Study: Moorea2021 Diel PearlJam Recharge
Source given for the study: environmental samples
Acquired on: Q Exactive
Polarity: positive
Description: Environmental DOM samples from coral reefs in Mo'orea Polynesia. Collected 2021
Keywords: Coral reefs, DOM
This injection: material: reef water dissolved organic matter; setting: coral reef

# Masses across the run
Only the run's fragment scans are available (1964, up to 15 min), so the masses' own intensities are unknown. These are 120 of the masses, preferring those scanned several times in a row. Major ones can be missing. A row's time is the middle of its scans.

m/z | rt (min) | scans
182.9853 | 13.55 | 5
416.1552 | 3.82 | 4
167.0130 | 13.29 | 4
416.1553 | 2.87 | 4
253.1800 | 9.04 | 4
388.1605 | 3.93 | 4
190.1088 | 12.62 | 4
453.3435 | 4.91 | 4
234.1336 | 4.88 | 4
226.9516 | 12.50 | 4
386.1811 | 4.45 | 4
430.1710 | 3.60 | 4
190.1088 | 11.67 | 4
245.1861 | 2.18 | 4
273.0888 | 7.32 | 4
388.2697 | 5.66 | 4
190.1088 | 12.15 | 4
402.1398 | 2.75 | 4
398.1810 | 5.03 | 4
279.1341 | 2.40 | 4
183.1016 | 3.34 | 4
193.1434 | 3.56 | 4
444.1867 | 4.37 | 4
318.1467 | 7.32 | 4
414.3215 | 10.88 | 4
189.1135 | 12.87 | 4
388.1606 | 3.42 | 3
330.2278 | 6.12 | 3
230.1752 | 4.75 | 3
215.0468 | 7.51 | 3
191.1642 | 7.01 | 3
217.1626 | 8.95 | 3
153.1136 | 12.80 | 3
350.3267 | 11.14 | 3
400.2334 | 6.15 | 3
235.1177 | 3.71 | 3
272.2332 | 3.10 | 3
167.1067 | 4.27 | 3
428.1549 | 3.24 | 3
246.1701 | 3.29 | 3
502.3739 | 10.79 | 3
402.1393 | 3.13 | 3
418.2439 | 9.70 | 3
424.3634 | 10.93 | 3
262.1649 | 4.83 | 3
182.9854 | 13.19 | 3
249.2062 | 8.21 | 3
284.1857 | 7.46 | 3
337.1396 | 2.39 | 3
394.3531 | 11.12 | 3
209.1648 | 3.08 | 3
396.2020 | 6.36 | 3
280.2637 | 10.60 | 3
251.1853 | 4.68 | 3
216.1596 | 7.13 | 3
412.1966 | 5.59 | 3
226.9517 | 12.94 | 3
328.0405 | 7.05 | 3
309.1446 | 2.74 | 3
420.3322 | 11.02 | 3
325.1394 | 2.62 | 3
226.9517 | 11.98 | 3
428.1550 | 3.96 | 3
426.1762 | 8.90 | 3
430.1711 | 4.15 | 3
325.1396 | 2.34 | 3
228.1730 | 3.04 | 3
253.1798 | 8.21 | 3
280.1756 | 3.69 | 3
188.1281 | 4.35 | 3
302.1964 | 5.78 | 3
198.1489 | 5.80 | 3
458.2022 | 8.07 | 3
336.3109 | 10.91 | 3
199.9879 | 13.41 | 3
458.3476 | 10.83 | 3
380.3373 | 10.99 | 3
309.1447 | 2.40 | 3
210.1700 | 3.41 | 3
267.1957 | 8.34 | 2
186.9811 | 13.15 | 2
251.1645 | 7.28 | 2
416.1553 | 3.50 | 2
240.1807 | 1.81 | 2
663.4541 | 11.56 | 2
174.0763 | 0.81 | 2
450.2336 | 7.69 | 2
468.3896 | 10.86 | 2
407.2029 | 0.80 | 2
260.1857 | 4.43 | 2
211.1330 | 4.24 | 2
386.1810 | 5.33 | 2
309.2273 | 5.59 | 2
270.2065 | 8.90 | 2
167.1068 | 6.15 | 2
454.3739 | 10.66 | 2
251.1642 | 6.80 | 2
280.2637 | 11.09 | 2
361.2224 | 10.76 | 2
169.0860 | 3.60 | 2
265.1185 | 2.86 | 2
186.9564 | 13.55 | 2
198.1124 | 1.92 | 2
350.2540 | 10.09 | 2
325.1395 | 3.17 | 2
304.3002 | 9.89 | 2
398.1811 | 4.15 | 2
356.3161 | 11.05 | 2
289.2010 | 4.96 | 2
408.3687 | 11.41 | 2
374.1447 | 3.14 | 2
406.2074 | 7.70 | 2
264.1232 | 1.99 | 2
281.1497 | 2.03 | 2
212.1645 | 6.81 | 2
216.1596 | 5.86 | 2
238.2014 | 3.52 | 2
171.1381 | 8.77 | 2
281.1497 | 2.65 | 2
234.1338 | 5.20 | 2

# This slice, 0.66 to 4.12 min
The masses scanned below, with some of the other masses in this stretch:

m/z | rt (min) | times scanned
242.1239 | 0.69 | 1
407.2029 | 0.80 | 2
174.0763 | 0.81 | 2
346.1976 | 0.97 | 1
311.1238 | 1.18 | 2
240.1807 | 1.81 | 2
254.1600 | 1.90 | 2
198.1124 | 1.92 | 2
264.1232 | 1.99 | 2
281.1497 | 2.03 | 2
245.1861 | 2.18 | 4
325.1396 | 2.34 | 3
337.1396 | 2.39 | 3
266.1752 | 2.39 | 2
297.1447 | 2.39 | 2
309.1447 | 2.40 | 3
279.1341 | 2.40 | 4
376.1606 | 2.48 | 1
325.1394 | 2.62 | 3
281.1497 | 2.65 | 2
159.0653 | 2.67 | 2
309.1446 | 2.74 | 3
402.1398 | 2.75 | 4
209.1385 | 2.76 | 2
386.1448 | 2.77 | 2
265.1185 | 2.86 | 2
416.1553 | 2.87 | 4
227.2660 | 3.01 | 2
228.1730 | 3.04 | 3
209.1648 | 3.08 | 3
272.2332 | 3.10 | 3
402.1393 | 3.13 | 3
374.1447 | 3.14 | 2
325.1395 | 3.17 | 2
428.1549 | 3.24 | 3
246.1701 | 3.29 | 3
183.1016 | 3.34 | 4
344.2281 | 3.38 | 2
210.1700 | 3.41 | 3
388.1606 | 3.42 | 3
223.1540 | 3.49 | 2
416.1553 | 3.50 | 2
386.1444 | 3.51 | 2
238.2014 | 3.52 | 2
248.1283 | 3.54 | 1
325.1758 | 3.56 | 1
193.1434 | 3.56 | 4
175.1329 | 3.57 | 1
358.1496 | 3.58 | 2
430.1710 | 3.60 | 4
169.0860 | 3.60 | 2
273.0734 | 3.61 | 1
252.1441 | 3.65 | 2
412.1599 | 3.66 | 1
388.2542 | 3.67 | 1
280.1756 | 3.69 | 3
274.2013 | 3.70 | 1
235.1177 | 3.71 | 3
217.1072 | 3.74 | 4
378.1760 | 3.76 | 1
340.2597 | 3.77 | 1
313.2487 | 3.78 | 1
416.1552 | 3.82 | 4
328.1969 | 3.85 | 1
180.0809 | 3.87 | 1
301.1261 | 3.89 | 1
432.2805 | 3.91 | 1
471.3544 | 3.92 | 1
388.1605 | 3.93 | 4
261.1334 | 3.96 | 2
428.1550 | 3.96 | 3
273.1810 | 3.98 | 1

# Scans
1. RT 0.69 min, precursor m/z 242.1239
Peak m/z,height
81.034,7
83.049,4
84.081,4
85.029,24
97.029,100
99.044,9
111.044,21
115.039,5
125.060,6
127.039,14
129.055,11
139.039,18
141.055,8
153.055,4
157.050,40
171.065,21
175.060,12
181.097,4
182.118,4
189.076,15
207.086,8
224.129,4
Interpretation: Composition C8H20NO7+; not identified further. This ion alone may not settle the call. Confidence 0.96.

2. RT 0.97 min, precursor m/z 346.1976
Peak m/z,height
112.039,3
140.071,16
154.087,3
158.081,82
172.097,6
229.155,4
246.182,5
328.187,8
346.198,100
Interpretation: Peaks explained: 328.187 C15H26N3O5+, 246.182 C11H24N3O3+, 229.155 C11H21N2O3+, 172.097 C8H14NO3+, 158.081 C7H12NO3+, 140.071 C7H10NO2+. Likely formula C15H27N3O6 ([M+H]+, ion C15H28N3O6+). Confidence 1.00.
Chance of each structure for C15H27N3O6 [M+H]+: O=C(O)CCC(=O)NCCCCNCCCNC(=O)CCC(=O)O (in silico): 0.22; something else: 0.78

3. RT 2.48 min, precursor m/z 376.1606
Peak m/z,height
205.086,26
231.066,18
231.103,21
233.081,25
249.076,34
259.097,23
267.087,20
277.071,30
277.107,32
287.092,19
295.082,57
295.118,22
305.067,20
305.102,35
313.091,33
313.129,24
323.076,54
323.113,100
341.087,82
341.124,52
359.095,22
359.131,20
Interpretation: Assigned ions: 341.124 C16H21O8+, 323.113 C16H19O7+, 305.102 C16H17O6+, 295.082 C14H15O7+. Likely formula C16H22O9 ([M+NH4]+, ion C16H26NO9+). Confidence 0.96.

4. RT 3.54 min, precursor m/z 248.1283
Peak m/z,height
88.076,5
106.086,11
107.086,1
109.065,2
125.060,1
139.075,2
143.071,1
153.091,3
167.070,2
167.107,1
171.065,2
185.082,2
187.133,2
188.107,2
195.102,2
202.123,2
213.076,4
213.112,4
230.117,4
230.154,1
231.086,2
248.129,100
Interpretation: Fragment formulas: 230.117 C14H16NO2+, 153.091 C9H13O2+, 106.086 C4H12NO2+, 88.076 C4H10NO+. Best ion formula, uncertain: C14H18NO3+. Confidence 0.84.

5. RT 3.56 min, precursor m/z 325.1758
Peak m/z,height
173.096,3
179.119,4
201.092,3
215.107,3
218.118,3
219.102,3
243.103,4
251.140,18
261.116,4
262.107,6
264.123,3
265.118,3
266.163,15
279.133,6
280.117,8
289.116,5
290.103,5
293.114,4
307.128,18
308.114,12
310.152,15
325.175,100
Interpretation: Best ion formula, uncertain: C16H25N2O5+. Confidence 0.69.

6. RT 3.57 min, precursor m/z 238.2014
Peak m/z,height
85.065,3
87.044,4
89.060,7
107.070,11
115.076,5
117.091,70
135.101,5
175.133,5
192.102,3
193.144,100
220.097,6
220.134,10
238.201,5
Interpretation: Assigned ions: 193.144 C9H21O4+, 117.091 C6H13O2+, 107.070 C4H11O3+, 89.060 C4H9O2+. Best ion formula, uncertain: C11H28NO4+. Confidence 0.67.
Chance of each structure for C11H24O4 [M+NH4]+: 1-[1-(1-ethoxypropan-2-yloxy)propan-2-yloxy]propan-2-ol, CCOCC(C)OCC(C)OCC(C)O: 0.12; 3-[3-(3-ethoxypropoxy)propoxy]propan-1-ol, CCOCCCOCCCOCCCO: 0.05; something else: 0.83

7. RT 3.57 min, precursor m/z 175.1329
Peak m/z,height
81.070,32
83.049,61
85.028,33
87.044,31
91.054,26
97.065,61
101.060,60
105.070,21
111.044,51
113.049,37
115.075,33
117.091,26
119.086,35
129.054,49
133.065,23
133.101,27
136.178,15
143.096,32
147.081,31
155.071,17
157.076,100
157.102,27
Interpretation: Likely formula C9H18O3 ([M+H]+, ion C9H19O3+).

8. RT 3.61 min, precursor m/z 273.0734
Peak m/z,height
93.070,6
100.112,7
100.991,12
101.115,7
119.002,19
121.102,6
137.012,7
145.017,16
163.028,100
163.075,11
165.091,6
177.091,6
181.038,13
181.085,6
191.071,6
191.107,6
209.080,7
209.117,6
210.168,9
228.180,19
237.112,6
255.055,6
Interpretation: Small ions: 121.102 C9H13+, 93.070 C7H9+.

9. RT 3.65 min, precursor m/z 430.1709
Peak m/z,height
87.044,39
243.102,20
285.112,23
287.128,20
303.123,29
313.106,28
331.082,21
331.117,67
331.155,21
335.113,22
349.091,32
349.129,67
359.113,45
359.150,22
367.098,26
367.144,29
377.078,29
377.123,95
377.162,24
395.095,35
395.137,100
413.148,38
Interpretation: Peaks explained: 377.123 C19H21O8+, 359.113 C19H19O7+, 349.129 C18H21O7+, 349.091 C17H17O8+, 331.117 C18H19O6+, 87.044 C4H7O2+. Likely formula C19H24O10 ([M+NH4]+, ion C19H28NO10+). Confidence 0.97.

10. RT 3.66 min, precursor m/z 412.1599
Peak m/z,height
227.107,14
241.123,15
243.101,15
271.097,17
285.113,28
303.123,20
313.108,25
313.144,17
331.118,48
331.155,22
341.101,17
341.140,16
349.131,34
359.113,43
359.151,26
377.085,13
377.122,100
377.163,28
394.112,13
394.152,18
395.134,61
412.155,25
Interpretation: Assigned product ions: 395.134 C19H23O9+, 377.122 C19H21O8+, 359.113 C19H19O7+, 331.118 C18H19O6+, 313.108 C18H17O5+, 285.113 C17H17O4+. Likely formula C19H22O9 ([M+NH4]+, ion C19H26NO9+). Confidence 0.88.

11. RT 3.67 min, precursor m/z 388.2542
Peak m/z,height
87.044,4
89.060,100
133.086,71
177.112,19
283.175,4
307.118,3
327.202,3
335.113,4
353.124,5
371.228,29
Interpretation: Tentatively Octaethylene glycol, OCCOCCOCCOCCOCCOCCOCCOCCO (C16H34O9, [M+NH4]+). Confidence 0.60.
Chance of each structure for C16H34O9 [M+NH4]+: Octaethylene glycol, OCCOCCOCCOCCOCCOCCOCCOCCO: 0.60; something else: 0.40

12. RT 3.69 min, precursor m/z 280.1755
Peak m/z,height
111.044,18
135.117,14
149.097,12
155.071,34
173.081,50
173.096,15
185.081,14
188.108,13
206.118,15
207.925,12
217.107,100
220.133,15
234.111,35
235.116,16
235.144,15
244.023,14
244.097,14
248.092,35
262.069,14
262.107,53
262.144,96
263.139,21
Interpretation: Likely formula C12H22O6 ([M+NH4]+, ion C12H26NO6+).

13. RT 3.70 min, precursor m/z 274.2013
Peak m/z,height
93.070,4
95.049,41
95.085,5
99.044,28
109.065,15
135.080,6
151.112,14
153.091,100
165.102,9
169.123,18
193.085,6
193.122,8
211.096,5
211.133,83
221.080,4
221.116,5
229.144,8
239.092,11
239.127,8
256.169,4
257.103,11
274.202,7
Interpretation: Composition C14H28NO4+; not identified further. A better scan would help confirm this. Confidence 0.95.

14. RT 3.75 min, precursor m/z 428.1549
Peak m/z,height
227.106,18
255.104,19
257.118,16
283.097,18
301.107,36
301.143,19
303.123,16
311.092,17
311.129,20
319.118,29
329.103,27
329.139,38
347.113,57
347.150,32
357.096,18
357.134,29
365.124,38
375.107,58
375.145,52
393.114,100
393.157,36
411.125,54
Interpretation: Likely formula C19H22O10 ([M+NH4]+, ion C19H26NO10+). Confidence 0.89.

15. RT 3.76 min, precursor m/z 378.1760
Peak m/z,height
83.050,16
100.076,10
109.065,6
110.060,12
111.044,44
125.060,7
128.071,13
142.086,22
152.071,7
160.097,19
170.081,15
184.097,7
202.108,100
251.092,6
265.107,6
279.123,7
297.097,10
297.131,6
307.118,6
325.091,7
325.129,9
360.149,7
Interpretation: Assigned ions: 202.108 C9H16NO4+, 111.044 C6H7O2+. Best ion formula, uncertain: C16H28NO9+. Confidence 0.75.

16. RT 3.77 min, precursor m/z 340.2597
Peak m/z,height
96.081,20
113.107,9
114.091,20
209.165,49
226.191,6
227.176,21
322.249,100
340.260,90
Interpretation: Likely O=C1CCCCCNC(=O)CCCCCNC(=O)CCCCCN1 (C18H33N3O3, [M+H]+). Confidence 0.75.
Chance of each structure for C18H33N3O3 [M+H]+: O=C1CCCCCNC(=O)CCCCCNC(=O)CCCCCN1: 0.75; something else: 0.25

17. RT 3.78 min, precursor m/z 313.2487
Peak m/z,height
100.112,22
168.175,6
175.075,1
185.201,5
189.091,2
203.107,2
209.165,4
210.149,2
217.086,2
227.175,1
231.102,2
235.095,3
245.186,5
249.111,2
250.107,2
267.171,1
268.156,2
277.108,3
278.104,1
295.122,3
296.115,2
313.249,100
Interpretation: Best ion formula, uncertain: C17H33N2O3+. A better scan would help confirm this. Confidence 0.72.

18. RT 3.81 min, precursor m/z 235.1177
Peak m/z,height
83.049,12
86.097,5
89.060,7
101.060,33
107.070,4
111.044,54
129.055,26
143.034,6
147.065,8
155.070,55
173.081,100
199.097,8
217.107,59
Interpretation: Tentatively 6-[2-(2-hydroxyethoxy)ethoxy]-6-oxohexanoic acid, O=C(O)CCCCC(=O)OCCOCCO (C10H18O6, [M+H]+). Confidence 0.53.
Chance of each structure for C10H18O6 [M+H]+: 6-[2-(2-hydroxyethoxy)ethoxy]-6-oxohexanoic acid, O=C(O)CCCCC(=O)OCCOCCO: 0.53; bis(2-hydroxyethyl) hexanedioate, O=C(CCCCC(=O)OCCO)OCCO: 0.18; something else: 0.29

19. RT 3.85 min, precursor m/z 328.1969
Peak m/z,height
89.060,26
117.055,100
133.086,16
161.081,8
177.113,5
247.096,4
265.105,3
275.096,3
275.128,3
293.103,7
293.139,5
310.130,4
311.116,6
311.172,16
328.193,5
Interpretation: Fragments: 177.113 C8H17O4+, 161.081 C7H13O4+, 133.086 C6H13O3+, 117.055 C5H9O3+, 89.060 C4H9O2+. Tentatively COC(=O)COCCOCCOCCOCCOCCO or a related isomer (C13H26O8, [M+NH4]+). Confidence 0.52.
Chance of each structure for C13H26O8 [M+NH4]+: COC(=O)COCCOCCOCCOCCOCCO: 0.24; something else: 0.76

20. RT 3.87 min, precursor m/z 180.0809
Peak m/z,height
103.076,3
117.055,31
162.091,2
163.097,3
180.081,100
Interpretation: Small ions: 103.076 C5H11O2+.

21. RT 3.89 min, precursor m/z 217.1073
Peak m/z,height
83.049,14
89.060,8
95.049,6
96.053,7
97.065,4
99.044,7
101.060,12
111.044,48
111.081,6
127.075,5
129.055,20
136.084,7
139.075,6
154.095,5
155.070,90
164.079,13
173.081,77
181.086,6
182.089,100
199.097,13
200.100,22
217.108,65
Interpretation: Likely formula C10H16O5 ([M+H]+, ion C10H17O5+). A better scan would help confirm this. Confidence 0.73.
Chance of each structure: Lactone G (AA-DEG), O=C1CCCCC(=O)OCCOCCO1 as [M+H]+: 0.11; bis(2-hydroxyethyl) hexanedioate, O=C(CCCCC(=O)OCCO)OCCO as [M+H-H2O]+: 0.03; something else: 0.86

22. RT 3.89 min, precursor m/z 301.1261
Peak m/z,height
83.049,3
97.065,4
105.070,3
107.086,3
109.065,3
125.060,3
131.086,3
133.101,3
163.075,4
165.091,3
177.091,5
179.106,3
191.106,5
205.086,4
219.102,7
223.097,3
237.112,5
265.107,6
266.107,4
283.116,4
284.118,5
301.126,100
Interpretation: Likely formula C12H22O7 ([M+Na]+, ion C12H22NaO7+). This ion alone may not settle the call. Confidence 0.85.

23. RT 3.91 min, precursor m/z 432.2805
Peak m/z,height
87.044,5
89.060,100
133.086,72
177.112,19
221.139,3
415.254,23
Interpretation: Likely Nonaethylene glycol, OCCOCCOCCOCCOCCOCCOCCOCCOCCO (C18H38O10, [M+NH4]+). Confidence 0.88.
Chance of each structure for C18H38O10 [M+NH4]+: Nonaethylene glycol, OCCOCCOCCOCCOCCOCCOCCOCCOCCO: 0.88; something else: 0.12

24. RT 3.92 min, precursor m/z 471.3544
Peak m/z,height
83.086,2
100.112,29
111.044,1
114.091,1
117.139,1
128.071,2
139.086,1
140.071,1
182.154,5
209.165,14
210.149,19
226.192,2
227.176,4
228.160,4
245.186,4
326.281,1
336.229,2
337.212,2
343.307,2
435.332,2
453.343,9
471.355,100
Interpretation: Tentatively NCCCCCCNC(=O)CCCCC(=O)NCCCCCCNC(=O)CCCCC(=O)O or a related isomer (C24H46N4O5, [M+H]+). Confidence 0.52.
Chance of each structure for C24H46N4O5 [M+H]+: NCCCCCCNC(=O)CCCCC(=O)NCCCCCCNC(=O)CCCCC(=O)O: 0.40; something else: 0.60

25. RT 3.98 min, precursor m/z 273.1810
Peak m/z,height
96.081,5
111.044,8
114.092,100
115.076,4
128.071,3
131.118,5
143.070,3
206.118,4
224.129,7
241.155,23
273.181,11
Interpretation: Likely formula C13H24N2O4 ([M+H]+, ion C13H25N2O4+). Confidence 0.99. Likely class: Fatty Acyls.
Chance of each structure for C13H24N2O4 [M+H]+: NC(=O)CCCCCNC(=O)CCCCCC(=O)O (in silico): 0.07; COC(=O)CCCCC(=O)NCCCCCC(N)=O (in silico): 0.05; something else: 0.88

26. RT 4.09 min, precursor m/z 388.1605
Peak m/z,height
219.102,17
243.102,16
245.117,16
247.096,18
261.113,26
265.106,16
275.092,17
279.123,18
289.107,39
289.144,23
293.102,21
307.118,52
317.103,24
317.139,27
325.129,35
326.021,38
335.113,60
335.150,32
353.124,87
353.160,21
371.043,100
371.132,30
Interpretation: Peaks explained: 353.124 C17H21O8+, 335.113 C17H19O7+, 307.118 C16H19O6+, 289.107 C16H17O5+. Likely formula C17H22O9 ([M+NH4]+, ion C17H26NO9+). Confidence 0.96. Likely class: Prenol lipids.

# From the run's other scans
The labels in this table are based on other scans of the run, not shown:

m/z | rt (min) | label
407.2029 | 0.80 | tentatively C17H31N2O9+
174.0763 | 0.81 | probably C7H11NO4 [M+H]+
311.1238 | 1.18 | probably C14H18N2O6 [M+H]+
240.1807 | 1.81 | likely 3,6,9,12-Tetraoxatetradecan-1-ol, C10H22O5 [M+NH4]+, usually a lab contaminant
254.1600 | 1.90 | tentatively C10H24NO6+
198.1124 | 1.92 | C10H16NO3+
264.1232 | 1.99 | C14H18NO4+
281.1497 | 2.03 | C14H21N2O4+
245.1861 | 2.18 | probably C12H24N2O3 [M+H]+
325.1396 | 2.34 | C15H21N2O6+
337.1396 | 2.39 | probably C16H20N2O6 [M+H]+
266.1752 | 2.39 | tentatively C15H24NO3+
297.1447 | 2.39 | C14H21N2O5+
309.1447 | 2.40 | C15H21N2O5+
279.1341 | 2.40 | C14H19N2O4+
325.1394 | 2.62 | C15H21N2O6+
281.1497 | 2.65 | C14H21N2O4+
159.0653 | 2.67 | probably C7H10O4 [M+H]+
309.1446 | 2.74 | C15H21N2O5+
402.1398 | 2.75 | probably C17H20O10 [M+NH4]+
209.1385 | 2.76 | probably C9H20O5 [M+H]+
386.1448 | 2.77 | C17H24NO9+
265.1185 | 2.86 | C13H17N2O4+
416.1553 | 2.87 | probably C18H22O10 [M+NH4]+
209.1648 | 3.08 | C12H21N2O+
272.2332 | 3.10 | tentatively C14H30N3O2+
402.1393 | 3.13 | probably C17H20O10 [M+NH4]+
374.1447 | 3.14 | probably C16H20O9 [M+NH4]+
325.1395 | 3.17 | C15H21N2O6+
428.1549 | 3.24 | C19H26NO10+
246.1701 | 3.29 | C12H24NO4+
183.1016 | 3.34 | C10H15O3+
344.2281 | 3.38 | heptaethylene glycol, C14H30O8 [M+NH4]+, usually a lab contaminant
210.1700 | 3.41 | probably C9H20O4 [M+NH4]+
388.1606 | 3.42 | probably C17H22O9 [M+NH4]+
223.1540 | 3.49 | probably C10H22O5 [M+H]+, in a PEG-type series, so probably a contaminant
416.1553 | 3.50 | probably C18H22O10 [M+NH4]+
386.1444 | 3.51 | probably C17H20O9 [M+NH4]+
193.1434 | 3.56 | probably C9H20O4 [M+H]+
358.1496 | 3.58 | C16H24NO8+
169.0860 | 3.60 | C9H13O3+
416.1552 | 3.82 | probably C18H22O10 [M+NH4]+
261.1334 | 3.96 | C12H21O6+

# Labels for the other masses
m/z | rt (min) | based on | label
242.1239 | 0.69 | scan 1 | probably C8H20NO7+
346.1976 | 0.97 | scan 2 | probably C15H27N3O6 [M+H]+
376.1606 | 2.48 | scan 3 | probably C16H22O9 [M+NH4]+
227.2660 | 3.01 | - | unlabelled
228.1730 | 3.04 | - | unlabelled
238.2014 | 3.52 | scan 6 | tentatively C11H28NO4+
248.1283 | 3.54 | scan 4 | tentatively C14H18NO3+
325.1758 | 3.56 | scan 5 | tentatively C16H25N2O5+
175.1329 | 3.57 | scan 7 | probably C9H18O3 [M+H]+
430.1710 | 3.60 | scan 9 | probably C19H24O10 [M+NH4]+
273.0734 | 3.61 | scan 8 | unlabelled
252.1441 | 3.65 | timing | probably [M+NH4]+ of the molecule that gives 235.1177 (C10H18O6), usually a lab contaminant
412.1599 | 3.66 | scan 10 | probably C19H22O9 [M+NH4]+
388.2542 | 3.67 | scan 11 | tentatively Octaethylene glycol, C16H34O9 [M+NH4]+, usually a lab contaminant
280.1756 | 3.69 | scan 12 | probably C12H22O6 [M+NH4]+
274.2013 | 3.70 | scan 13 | probably C14H28NO4+
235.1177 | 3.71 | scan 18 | tentatively 6-[2-(2-hydroxyethoxy)ethoxy]-6-oxohexanoic acid, C10H18O6 [M+H]+, usually a lab contaminant
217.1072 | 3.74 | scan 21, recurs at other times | probably C10H16O5 [M+H]+ (perhaps background, or a peak's tail)
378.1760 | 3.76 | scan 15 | tentatively C16H28NO9+
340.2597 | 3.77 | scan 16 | likely O=C1CCCCCNC(=O)CCCCCNC(=O)CCCCCN1, C18H33N3O3 [M+H]+, usually a lab contaminant
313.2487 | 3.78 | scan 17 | tentatively C17H33N2O3+
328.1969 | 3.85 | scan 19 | tentatively COC(=O)COCCOCCOCCOCCOCCO or an isomer, C13H26O8 [M+NH4]+, usually a lab contaminant
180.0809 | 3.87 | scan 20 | unlabelled
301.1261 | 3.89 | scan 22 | probably C12H22O7 [M+Na]+
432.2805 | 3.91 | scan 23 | likely Nonaethylene glycol, C18H38O10 [M+NH4]+, usually a lab contaminant
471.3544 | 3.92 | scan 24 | tentatively NCCCCCCNC(=O)CCCCC(=O)NCCCCCCNC(=O)CCCCC(=O)O or an isomer, C24H46N4O5 [M+H]+, usually a lab contaminant
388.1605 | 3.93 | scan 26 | probably C17H22O9 [M+NH4]+
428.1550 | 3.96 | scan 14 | probably C19H22O10 [M+NH4]+
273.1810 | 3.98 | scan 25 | probably C13H24N2O4 [M+H]+

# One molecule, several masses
- At 3.71 min, 2 masses probably come from one molecule, tentatively 6-[2-(2-hydroxyethoxy)ethoxy]-6-oxohexanoic acid (C10H18O6), usually a lab contaminant: 235.1177 [M+H]+ and 252.1441 [M+NH4]+.